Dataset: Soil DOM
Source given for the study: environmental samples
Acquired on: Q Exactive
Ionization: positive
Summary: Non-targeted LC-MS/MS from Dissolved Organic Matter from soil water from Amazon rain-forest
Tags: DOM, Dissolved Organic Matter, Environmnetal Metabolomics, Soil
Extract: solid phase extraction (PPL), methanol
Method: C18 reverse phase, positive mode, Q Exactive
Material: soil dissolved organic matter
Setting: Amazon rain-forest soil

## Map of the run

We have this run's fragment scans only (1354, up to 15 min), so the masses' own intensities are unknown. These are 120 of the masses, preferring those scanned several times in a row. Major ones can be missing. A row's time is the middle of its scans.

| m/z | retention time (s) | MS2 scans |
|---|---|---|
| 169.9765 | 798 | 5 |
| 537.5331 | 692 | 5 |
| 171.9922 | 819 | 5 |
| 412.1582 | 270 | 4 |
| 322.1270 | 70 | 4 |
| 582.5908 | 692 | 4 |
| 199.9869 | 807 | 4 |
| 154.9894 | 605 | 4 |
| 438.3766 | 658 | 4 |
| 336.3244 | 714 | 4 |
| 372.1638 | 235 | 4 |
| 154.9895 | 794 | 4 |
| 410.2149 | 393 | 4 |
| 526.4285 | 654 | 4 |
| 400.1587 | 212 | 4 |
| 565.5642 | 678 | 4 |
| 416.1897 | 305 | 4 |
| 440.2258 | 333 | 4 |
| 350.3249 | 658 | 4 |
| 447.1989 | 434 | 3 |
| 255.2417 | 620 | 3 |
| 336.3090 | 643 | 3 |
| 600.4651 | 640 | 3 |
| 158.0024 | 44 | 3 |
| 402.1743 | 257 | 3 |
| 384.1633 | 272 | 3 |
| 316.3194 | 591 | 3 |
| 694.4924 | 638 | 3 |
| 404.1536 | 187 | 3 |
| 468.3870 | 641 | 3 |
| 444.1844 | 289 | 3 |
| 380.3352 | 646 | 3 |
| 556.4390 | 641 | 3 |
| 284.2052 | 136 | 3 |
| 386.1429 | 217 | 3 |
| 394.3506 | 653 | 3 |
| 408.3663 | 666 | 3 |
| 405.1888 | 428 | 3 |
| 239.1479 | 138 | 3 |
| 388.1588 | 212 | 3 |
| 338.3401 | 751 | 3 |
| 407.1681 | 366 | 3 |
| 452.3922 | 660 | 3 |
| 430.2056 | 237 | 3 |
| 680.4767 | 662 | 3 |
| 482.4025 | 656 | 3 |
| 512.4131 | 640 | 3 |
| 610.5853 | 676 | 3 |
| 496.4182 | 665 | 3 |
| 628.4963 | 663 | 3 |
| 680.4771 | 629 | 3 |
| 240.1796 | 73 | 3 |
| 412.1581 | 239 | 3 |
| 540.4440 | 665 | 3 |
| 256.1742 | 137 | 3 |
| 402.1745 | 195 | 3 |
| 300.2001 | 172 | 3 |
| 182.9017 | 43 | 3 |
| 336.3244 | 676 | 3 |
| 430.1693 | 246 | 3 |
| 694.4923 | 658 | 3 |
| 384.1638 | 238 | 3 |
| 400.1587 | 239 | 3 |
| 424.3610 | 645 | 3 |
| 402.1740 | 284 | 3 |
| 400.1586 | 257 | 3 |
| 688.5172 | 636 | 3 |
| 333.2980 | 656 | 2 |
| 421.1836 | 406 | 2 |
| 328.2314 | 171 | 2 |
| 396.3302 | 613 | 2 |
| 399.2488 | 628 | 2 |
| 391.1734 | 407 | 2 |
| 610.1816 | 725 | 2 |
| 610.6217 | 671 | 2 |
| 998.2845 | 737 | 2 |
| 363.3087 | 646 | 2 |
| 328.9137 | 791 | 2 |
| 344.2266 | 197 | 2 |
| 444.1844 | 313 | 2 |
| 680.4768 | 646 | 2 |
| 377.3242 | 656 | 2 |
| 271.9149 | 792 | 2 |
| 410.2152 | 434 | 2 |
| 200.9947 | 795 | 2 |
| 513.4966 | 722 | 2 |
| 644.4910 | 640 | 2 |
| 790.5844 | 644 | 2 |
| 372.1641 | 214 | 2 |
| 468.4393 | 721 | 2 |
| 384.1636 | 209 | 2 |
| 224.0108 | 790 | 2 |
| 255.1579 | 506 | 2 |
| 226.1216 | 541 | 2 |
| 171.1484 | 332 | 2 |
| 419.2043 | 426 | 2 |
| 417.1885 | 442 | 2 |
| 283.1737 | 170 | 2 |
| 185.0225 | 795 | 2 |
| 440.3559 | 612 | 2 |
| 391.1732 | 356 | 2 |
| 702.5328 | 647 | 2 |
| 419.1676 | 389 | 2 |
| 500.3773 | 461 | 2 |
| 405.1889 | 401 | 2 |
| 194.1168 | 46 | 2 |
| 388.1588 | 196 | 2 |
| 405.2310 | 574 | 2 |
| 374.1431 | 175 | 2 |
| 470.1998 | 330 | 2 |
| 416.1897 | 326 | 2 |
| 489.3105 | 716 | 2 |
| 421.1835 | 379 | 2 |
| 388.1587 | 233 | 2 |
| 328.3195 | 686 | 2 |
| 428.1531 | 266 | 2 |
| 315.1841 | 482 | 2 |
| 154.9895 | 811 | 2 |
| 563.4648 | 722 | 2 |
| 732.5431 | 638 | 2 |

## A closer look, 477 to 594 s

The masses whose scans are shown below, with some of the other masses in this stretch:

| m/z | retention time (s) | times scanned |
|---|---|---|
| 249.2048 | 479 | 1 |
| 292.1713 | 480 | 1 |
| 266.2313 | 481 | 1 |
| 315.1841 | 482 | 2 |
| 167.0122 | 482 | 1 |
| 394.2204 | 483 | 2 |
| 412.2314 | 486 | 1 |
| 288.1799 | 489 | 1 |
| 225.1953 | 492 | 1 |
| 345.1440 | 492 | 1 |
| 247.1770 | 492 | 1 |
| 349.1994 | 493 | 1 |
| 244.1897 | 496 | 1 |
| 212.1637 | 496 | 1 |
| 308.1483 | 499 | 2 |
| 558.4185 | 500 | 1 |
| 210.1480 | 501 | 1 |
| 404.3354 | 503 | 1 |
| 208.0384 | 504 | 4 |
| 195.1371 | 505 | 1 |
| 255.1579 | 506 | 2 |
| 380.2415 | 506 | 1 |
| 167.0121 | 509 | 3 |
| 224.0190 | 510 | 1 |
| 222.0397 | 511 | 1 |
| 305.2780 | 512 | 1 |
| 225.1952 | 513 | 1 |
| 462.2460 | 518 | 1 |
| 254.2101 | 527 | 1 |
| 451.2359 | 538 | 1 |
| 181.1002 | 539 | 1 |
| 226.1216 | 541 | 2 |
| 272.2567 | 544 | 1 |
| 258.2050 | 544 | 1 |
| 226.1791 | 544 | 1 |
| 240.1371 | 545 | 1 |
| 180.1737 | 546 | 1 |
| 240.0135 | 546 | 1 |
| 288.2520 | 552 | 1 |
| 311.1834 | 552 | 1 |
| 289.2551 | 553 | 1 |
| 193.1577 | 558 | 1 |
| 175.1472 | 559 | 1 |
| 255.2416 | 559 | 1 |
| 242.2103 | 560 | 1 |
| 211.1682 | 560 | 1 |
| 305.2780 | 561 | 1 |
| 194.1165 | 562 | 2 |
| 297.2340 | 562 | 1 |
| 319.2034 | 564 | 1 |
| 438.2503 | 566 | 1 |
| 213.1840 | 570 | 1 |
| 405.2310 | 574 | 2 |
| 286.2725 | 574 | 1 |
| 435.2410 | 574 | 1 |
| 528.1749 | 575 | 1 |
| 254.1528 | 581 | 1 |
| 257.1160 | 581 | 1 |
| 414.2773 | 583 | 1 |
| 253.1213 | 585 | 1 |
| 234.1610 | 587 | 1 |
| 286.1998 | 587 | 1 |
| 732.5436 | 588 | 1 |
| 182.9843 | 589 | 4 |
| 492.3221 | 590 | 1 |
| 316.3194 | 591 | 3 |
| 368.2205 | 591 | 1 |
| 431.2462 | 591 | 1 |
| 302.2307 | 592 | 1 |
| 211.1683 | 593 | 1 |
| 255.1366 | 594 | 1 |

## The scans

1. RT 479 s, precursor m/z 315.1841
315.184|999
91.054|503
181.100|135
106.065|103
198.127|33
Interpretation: Assigned product ions: 181.100 C14H13+, 106.065 C7H8N+, 91.054 C7H7+. Composition C22H23N2+; not identified further. Class: Benzene and substituted derivatives.

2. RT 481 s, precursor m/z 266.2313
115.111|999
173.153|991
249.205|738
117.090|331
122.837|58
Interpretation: Precursor loses NH3 to 249.205. Peaks explained: 173.153 C10H21O2+, 115.111 C7H15O+. Likely Tri(propylene glycol) butyl ether, CCCCOCC(C)OCC(C)OCC(C)O (C13H28O4, [M+NH4]+). Class: Organooxygen compounds.
Possible structures for C13H28O4 [M+NH4]+ (probability): 0.71 Tri(propylene glycol) butyl ether, CCCCOCC(C)OCC(C)OCC(C)O | 0.08 3-[3-(3-butoxypropoxy)propoxy]propan-1-ol, CCCCOCCCOCCCOCCCO | 0.21 none of these

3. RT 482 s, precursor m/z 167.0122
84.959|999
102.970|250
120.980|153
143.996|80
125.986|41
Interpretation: Likely inorganic or metal-containing ion.

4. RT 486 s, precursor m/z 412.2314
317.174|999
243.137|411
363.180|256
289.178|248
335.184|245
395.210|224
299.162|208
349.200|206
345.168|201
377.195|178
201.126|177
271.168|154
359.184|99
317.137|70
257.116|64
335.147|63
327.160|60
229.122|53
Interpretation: Fragment formulas: 363.180 C20H27O6+, 317.174 C19H25O4+, 289.178 C18H25O3+. C21H34NO7+; most likely C21H30O7 as [M+NH4]+. No structure assigned.

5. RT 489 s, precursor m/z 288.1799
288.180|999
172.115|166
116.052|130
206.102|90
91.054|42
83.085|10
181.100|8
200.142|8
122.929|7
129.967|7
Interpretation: Fragments: 206.102 C9H20NS2+, 172.115 C9H18NS+, 116.052 C5H10NS+, 91.054 C7H7+, 83.085 C6H11+. C15H30NS2+; most likely C15H29NS2 as [M+H]+. No structure assigned.
Possible structures for C15H29NS2 [M+H]+ (probability): 0.46 cyclohexyl N,N-dibutylcarbamodithioate, CCCCN(CCCC)C(=S)SC1CCCCC1 | 0.54 none of these

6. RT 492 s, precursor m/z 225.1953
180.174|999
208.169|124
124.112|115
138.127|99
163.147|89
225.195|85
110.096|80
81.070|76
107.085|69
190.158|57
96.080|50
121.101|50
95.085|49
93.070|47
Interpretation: Assigned product ions: 208.169 C13H22NO+, 180.174 C12H22N+. C13H25N2O+; most likely C13H24N2O as [M+H]+. No structure assigned.

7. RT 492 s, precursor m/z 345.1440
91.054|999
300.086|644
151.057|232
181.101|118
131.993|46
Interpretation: C19H25N2S2+; most likely C19H24N2S2 as [M+H]+. No structure assigned. Class: Benzene and substituted derivatives.
Possible structures for C19H24N2S2 [M+H]+ (probability): 0.18 CN(C)CCSC(=S)N(Cc1ccccc1)Cc1ccccc1 (in silico) | 0.82 none of these

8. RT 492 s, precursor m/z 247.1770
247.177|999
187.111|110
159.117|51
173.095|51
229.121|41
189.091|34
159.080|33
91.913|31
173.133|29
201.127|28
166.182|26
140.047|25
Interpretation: Comes out with scan 6, and the two masses fit one molecule, C13H24N2O, as [M+H]+ there and [M+Na]+ here. That would make the ion C13H24N2NaO+.

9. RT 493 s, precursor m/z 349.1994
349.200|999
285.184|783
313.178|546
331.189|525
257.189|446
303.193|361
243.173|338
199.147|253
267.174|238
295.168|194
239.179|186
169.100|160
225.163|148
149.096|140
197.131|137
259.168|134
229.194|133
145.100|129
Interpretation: Assigned ions: 331.189 C20H27O4+, 313.178 C20H25O3+, 285.184 C19H25O2+. Composition C20H29O5+; not identified further.

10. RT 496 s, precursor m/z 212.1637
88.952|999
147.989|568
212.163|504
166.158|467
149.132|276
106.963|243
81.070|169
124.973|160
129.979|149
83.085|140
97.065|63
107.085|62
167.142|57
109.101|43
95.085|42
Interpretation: Precursor loses CH2O2 to 166.158. Composition C12H22NO2+; not identified further. This scan alone may not settle the call. Some main peaks are unassigned, so the spectrum may be mixed.

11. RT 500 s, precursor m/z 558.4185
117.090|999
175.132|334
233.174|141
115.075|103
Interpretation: Peaks explained: 233.174 C12H25O4+, 175.132 C9H19O3+, 117.090 C6H13O2+. [M+NH4]+ of C27H56O10; best candidate, uncertain: PPG (9), CC(O)COC(C)COC(C)COC(C)COC(C)COC(C)COC(C)COC(C)COC(C)CO. Class: Organooxygen compounds.
Possible structures for C27H56O10 [M+NH4]+ (probability): 0.66 PPG (9), CC(O)COC(C)COC(C)COC(C)COC(C)COC(C)COC(C)COC(C)COC(C)CO | 0.34 none of these

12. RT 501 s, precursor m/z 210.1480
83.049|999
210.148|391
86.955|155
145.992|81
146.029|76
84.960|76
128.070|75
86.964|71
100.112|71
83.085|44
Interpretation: Best ion formula, uncertain: C12H20NO2+. This scan alone may not settle the call.

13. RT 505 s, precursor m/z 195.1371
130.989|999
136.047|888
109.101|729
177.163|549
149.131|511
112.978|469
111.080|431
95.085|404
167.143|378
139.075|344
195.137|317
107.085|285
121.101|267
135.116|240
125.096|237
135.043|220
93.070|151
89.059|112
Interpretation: Precursor loses CO to 167.143, CH2O2 to 149.131, C4H8 to 139.075, C2H4O2 to 135.116. Fragments: 149.131 C11H17+, 111.080 C7H11O+, 109.101 C8H13+. Composition C12H19O2+; not identified further.

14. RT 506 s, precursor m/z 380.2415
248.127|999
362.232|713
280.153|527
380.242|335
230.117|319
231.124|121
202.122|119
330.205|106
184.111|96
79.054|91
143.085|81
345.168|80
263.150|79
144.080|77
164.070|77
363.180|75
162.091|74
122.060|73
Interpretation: Fragments: 362.232 C21H32NO4+, 248.127 C14H18NO3+. Composition C21H34NO5+; not identified further.

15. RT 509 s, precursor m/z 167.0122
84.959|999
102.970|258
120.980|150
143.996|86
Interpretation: Likely inorganic or metal-containing ion.

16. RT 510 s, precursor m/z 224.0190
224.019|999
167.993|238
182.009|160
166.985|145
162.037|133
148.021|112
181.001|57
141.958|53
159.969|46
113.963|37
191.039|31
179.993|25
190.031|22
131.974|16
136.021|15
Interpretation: Precursor loses C2H2O to 182.009. Peaks explained: 182.009 C8H8NS2+, 167.993 C7H6NS2+. Likely 1-(1,3-benzothiazol-2-ylsulfanyl)propan-2-one, CC(=O)CSc1nc2ccccc2s1 (C10H9NOS2, [M+H]+). Class: Benzothiazoles.
Possible structures for C10H9NOS2 [M+H]+ (probability): 0.75 1-(1,3-benzothiazol-2-ylsulfanyl)propan-2-one, CC(=O)CSc1nc2ccccc2s1 | 0.25 none of these

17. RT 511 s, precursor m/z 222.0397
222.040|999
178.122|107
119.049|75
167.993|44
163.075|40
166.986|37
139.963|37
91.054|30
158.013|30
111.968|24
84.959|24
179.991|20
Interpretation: Best ion formula, uncertain: C11H12NS2+. This ion alone may not settle the call.

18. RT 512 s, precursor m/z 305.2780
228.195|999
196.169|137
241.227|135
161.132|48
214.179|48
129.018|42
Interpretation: Ranked ion formulas (unconfirmed): C16H37N2O3+, score 0.40. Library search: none.

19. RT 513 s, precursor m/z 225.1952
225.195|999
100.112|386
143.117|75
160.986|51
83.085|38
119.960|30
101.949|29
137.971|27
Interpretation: Likely Dicyclohexylurea, O=C(NC1CCCCC1)NC1CCCCC1 (C13H24N2O, [M+H]+). Class: Organic carbonic acids and derivatives. This scan alone may not settle the call.
Possible structures for C13H24N2O [M+H]+ (probability): 0.79 Dicyclohexylurea, O=C(NC1CCCCC1)NC1CCCCC1 | 0.21 none of these

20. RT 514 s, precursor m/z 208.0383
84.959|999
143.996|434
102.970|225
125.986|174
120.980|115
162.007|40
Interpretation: Reads as calcium adduct ion (CaC7H10N3O2+).

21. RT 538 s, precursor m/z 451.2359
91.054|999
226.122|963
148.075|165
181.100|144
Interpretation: Fragments: 226.122 C15H16NO+, 91.054 C7H7+. Composition C30H31N2O2+; not identified further.

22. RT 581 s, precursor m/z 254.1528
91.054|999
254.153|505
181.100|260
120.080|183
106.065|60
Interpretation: Fragments: 181.100 C14H13+, 120.080 C8H10N+, 106.065 C7H8N+, 91.054 C7H7+. C17H20NO+; most likely C17H19NO as [M+H]+. No structure assigned. Class: Benzene and substituted derivatives.
Possible structures for C17H19NO [M+H]+ (probability): 0.37 N,N-dibenzylpropanamide, CCC(=O)N(Cc1ccccc1)Cc1ccccc1 | 0.63 none of these

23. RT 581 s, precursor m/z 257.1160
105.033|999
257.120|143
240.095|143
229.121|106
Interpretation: Composition C16H17O3+; not identified further.

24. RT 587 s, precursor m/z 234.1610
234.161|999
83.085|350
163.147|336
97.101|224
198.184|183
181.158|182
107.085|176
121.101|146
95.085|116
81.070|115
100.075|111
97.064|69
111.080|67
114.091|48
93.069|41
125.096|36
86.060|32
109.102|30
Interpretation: Precursor loses HCl to 198.184. Assigned ions: 198.184 C12H24NO+, 97.101 C7H13+, 83.085 C6H11+. Tentatively 12-chlorododecanamide, NC(=O)CCCCCCCCCCCCl or a related isomer (C12H24ClNO, [M+H]+).

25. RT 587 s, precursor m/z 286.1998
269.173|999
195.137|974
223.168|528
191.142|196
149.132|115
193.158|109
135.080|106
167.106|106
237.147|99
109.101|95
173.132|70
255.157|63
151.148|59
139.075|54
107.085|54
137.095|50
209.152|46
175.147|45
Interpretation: Fragments: 269.173 C15H25O4+, 223.168 C14H23O2+, 195.137 C12H19O2+, 193.158 C13H21O+, 191.142 C13H19O+, 149.132 C11H17+. Composition C15H28NO4+; not identified further.

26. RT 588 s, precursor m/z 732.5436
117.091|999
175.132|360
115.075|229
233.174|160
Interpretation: Assigned ions: 175.132 C9H19O3+, 117.091 C6H13O2+. Likely PPG (12), CC(O)COC(C)COC(C)COC(C)COC(C)COC(C)COC(C)COC(C)COC(C)COC(C)COC(C)COC(C)CO (C36H74O13, [M+NH4]+). Class: Organooxygen compounds.
Possible structures for C36H74O13 [M+NH4]+ (probability): 0.88 PPG (12), CC(O)COC(C)COC(C)COC(C)COC(C)COC(C)COC(C)COC(C)COC(C)COC(C)COC(C)COC(C)CO | 0.12 none of these

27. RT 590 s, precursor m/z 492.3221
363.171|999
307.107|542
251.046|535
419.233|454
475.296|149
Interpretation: Precursor loses NH3 to 475.296. Fragment formulas: 419.233 C24H36O4P+, 363.171 C20H28O4P+, 307.107 C16H20O4P+, 251.046 C12H12O4P+. [M+NH4]+ of C28H43O4P; best candidate, uncertain: bis(2,4-ditert-butylphenyl) hydrogen phosphate, CC(C)(C)c1ccc(OP(=O)(O)Oc2ccc(C(C)(C)C)cc2C(C)(C)C)c(C(C)(C)C)c1. Class: Organic phosphoric acids and derivatives.
Possible structures for C28H43O4P [M+NH4]+ (probability): 0.63 bis(2,4-ditert-butylphenyl) hydrogen phosphate, CC(C)(C)c1ccc(OP(=O)(O)Oc2ccc(C(C)(C)C)cc2C(C)(C)C)c(C(C)(C)C)c1 | 0.04 bis(2,6-ditert-butylphenyl) hydrogen phosphate, CC(C)(C)c1cccc(C(C)(C)C)c1OP(=O)(O)Oc1c(C(C)(C)C)cccc1C(C)(C)C | 0.03 bis(3,5-ditert-butylphenyl) hydrogen phosphate, CC(C)(C)c1cc(OP(=O)(O)Oc2cc(C(C)(C)C)cc(C(C)(C)C)c2)cc(C(C)(C)C)c1 | 0.30 none of these

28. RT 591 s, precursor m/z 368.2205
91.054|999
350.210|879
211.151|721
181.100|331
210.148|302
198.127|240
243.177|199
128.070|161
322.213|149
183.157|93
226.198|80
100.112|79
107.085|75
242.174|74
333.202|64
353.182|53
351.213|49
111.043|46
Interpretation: Precursor loses H2O to 350.210. Peaks explained: 350.210 C23H28NO2+, 210.148 C12H20NO2+, 181.100 C14H13+, 91.054 C7H7+. Best ion formula, uncertain: C23H30NO3+.

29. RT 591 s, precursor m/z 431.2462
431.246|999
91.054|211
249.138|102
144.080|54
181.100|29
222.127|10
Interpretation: Fragment formulas: 249.138 C17H17N2+, 91.054 C7H7+. Composition C31H31N2+; not identified further.

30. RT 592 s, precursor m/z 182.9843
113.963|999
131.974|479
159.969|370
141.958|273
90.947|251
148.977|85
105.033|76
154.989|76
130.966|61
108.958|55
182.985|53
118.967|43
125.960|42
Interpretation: Reads as iron adduct ion (FeC5H7N2O2+).

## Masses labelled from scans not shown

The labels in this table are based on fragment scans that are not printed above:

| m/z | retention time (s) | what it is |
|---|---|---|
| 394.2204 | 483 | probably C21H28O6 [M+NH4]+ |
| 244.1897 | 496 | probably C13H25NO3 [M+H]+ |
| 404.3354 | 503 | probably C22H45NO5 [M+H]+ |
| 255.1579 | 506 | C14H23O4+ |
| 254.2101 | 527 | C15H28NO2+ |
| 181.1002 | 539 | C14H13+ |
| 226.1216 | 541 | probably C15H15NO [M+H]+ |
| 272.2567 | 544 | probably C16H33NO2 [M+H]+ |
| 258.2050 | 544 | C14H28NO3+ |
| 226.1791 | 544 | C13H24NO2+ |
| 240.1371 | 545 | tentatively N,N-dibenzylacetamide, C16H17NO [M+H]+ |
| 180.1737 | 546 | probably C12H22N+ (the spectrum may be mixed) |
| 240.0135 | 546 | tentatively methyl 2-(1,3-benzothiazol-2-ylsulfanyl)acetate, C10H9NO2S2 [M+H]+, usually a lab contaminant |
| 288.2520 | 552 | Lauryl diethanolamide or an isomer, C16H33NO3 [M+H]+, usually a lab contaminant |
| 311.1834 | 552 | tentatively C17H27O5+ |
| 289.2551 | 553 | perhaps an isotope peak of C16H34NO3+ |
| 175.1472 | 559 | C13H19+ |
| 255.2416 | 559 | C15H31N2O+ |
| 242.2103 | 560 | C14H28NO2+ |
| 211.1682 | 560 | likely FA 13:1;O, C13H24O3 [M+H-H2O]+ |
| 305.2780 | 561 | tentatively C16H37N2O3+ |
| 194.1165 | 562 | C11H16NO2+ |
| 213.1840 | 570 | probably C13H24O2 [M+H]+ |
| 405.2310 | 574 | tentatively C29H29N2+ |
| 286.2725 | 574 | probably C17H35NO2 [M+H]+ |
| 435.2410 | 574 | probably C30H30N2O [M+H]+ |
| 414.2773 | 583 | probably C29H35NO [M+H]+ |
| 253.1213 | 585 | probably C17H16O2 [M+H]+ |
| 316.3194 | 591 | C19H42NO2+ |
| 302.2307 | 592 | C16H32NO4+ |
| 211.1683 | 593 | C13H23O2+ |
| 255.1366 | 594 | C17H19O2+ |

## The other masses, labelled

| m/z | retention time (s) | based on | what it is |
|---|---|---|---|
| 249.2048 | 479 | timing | probably [M+H]+ of the molecule that gives 266.2313 (likely Tri(propylene glycol) butyl ether), usually a lab contaminant |
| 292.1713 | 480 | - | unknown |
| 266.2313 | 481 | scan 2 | likely Tri(propylene glycol) butyl ether, C13H28O4 [M+NH4]+, usually a lab contaminant |
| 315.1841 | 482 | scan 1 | C22H23N2+ |
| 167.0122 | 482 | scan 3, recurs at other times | probably an inorganic or metal-containing ion (perhaps background, or a peak's tail) |
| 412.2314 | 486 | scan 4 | probably C21H30O7 [M+NH4]+ |
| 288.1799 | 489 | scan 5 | probably C15H29NS2 [M+H]+ |
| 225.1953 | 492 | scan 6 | probably C13H24N2O [M+H]+ |
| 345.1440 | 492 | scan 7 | probably C19H24N2S2 [M+H]+ |
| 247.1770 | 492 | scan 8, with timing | probably [M+Na]+ of the molecule that gives 225.1953 (C13H24N2O) |
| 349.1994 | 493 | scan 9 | C20H29O5+ |
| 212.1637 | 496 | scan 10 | probably C12H22NO2+ (the spectrum may be mixed) |
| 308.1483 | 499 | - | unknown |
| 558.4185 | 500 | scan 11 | tentatively PPG (9), C27H56O10 [M+NH4]+, usually a lab contaminant |
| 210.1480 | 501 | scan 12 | tentatively C12H20NO2+ |
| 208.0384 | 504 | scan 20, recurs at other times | probably a calcium adduct ion (perhaps background, or a peak's tail) |
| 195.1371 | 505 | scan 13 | C12H19O2+ |
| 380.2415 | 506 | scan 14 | C21H34NO5+ |
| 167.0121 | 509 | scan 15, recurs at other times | probably an inorganic or metal-containing ion (perhaps background, or a peak's tail) |
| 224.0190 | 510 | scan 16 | likely 1-(1,3-benzothiazol-2-ylsulfanyl)propan-2-one, C10H9NOS2 [M+H]+, usually a lab contaminant |
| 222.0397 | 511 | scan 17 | tentatively C11H12NS2+ |
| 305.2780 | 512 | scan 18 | unknown |
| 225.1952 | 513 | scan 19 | likely Dicyclohexylurea, C13H24N2O [M+H]+, usually a lab contaminant |
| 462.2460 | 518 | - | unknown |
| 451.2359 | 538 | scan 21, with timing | probably [2M+H]+ of the molecule that gives 226.1216 (C15H15NO) |
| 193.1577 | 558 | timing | probably [M+H-2H2O]+ of the molecule that gives 211.1682 (likely FA 13:1;O) |
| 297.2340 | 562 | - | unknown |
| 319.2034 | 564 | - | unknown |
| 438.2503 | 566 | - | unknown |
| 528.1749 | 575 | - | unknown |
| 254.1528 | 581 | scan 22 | probably C17H19NO [M+H]+ |
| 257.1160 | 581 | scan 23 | C16H17O3+ |
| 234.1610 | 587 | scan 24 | tentatively 12-chlorododecanamide or an isomer, C12H24ClNO [M+H]+ |
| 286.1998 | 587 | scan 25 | C15H28NO4+ |
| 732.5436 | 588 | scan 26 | likely PPG (12), C36H74O13 [M+NH4]+, usually a lab contaminant |
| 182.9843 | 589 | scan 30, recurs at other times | probably an iron adduct ion (perhaps background, or a peak's tail) |
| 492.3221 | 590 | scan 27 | tentatively bis(2,4-ditert-butylphenyl) hydrogen phosphate, C28H43O4P [M+NH4]+, usually a lab contaminant |
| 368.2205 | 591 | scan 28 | tentatively C23H30NO3+ |
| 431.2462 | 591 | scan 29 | C31H31N2+ |

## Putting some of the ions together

- At 481 s, 2 masses probably come from one molecule, likely Tri(propylene glycol) butyl ether (C13H28O4), usually a lab contaminant: 266.2313 [M+NH4]+ and 249.2048 [M+H]+.
- At 492 s, 2 masses probably come from one molecule, C13H24N2O: 225.1953 [M+H]+ and 247.1770 [M+Na]+.
- At 541 s, 2 masses probably come from one molecule, C15H15NO: 226.1216 [M+H]+ and 451.2359 [2M+H]+.
- At 560 s, 2 masses probably come from one molecule, likely FA 13:1;O (C13H24O3): 211.1682 [M+H-H2O]+ and 193.1577 [M+H-2H2O]+.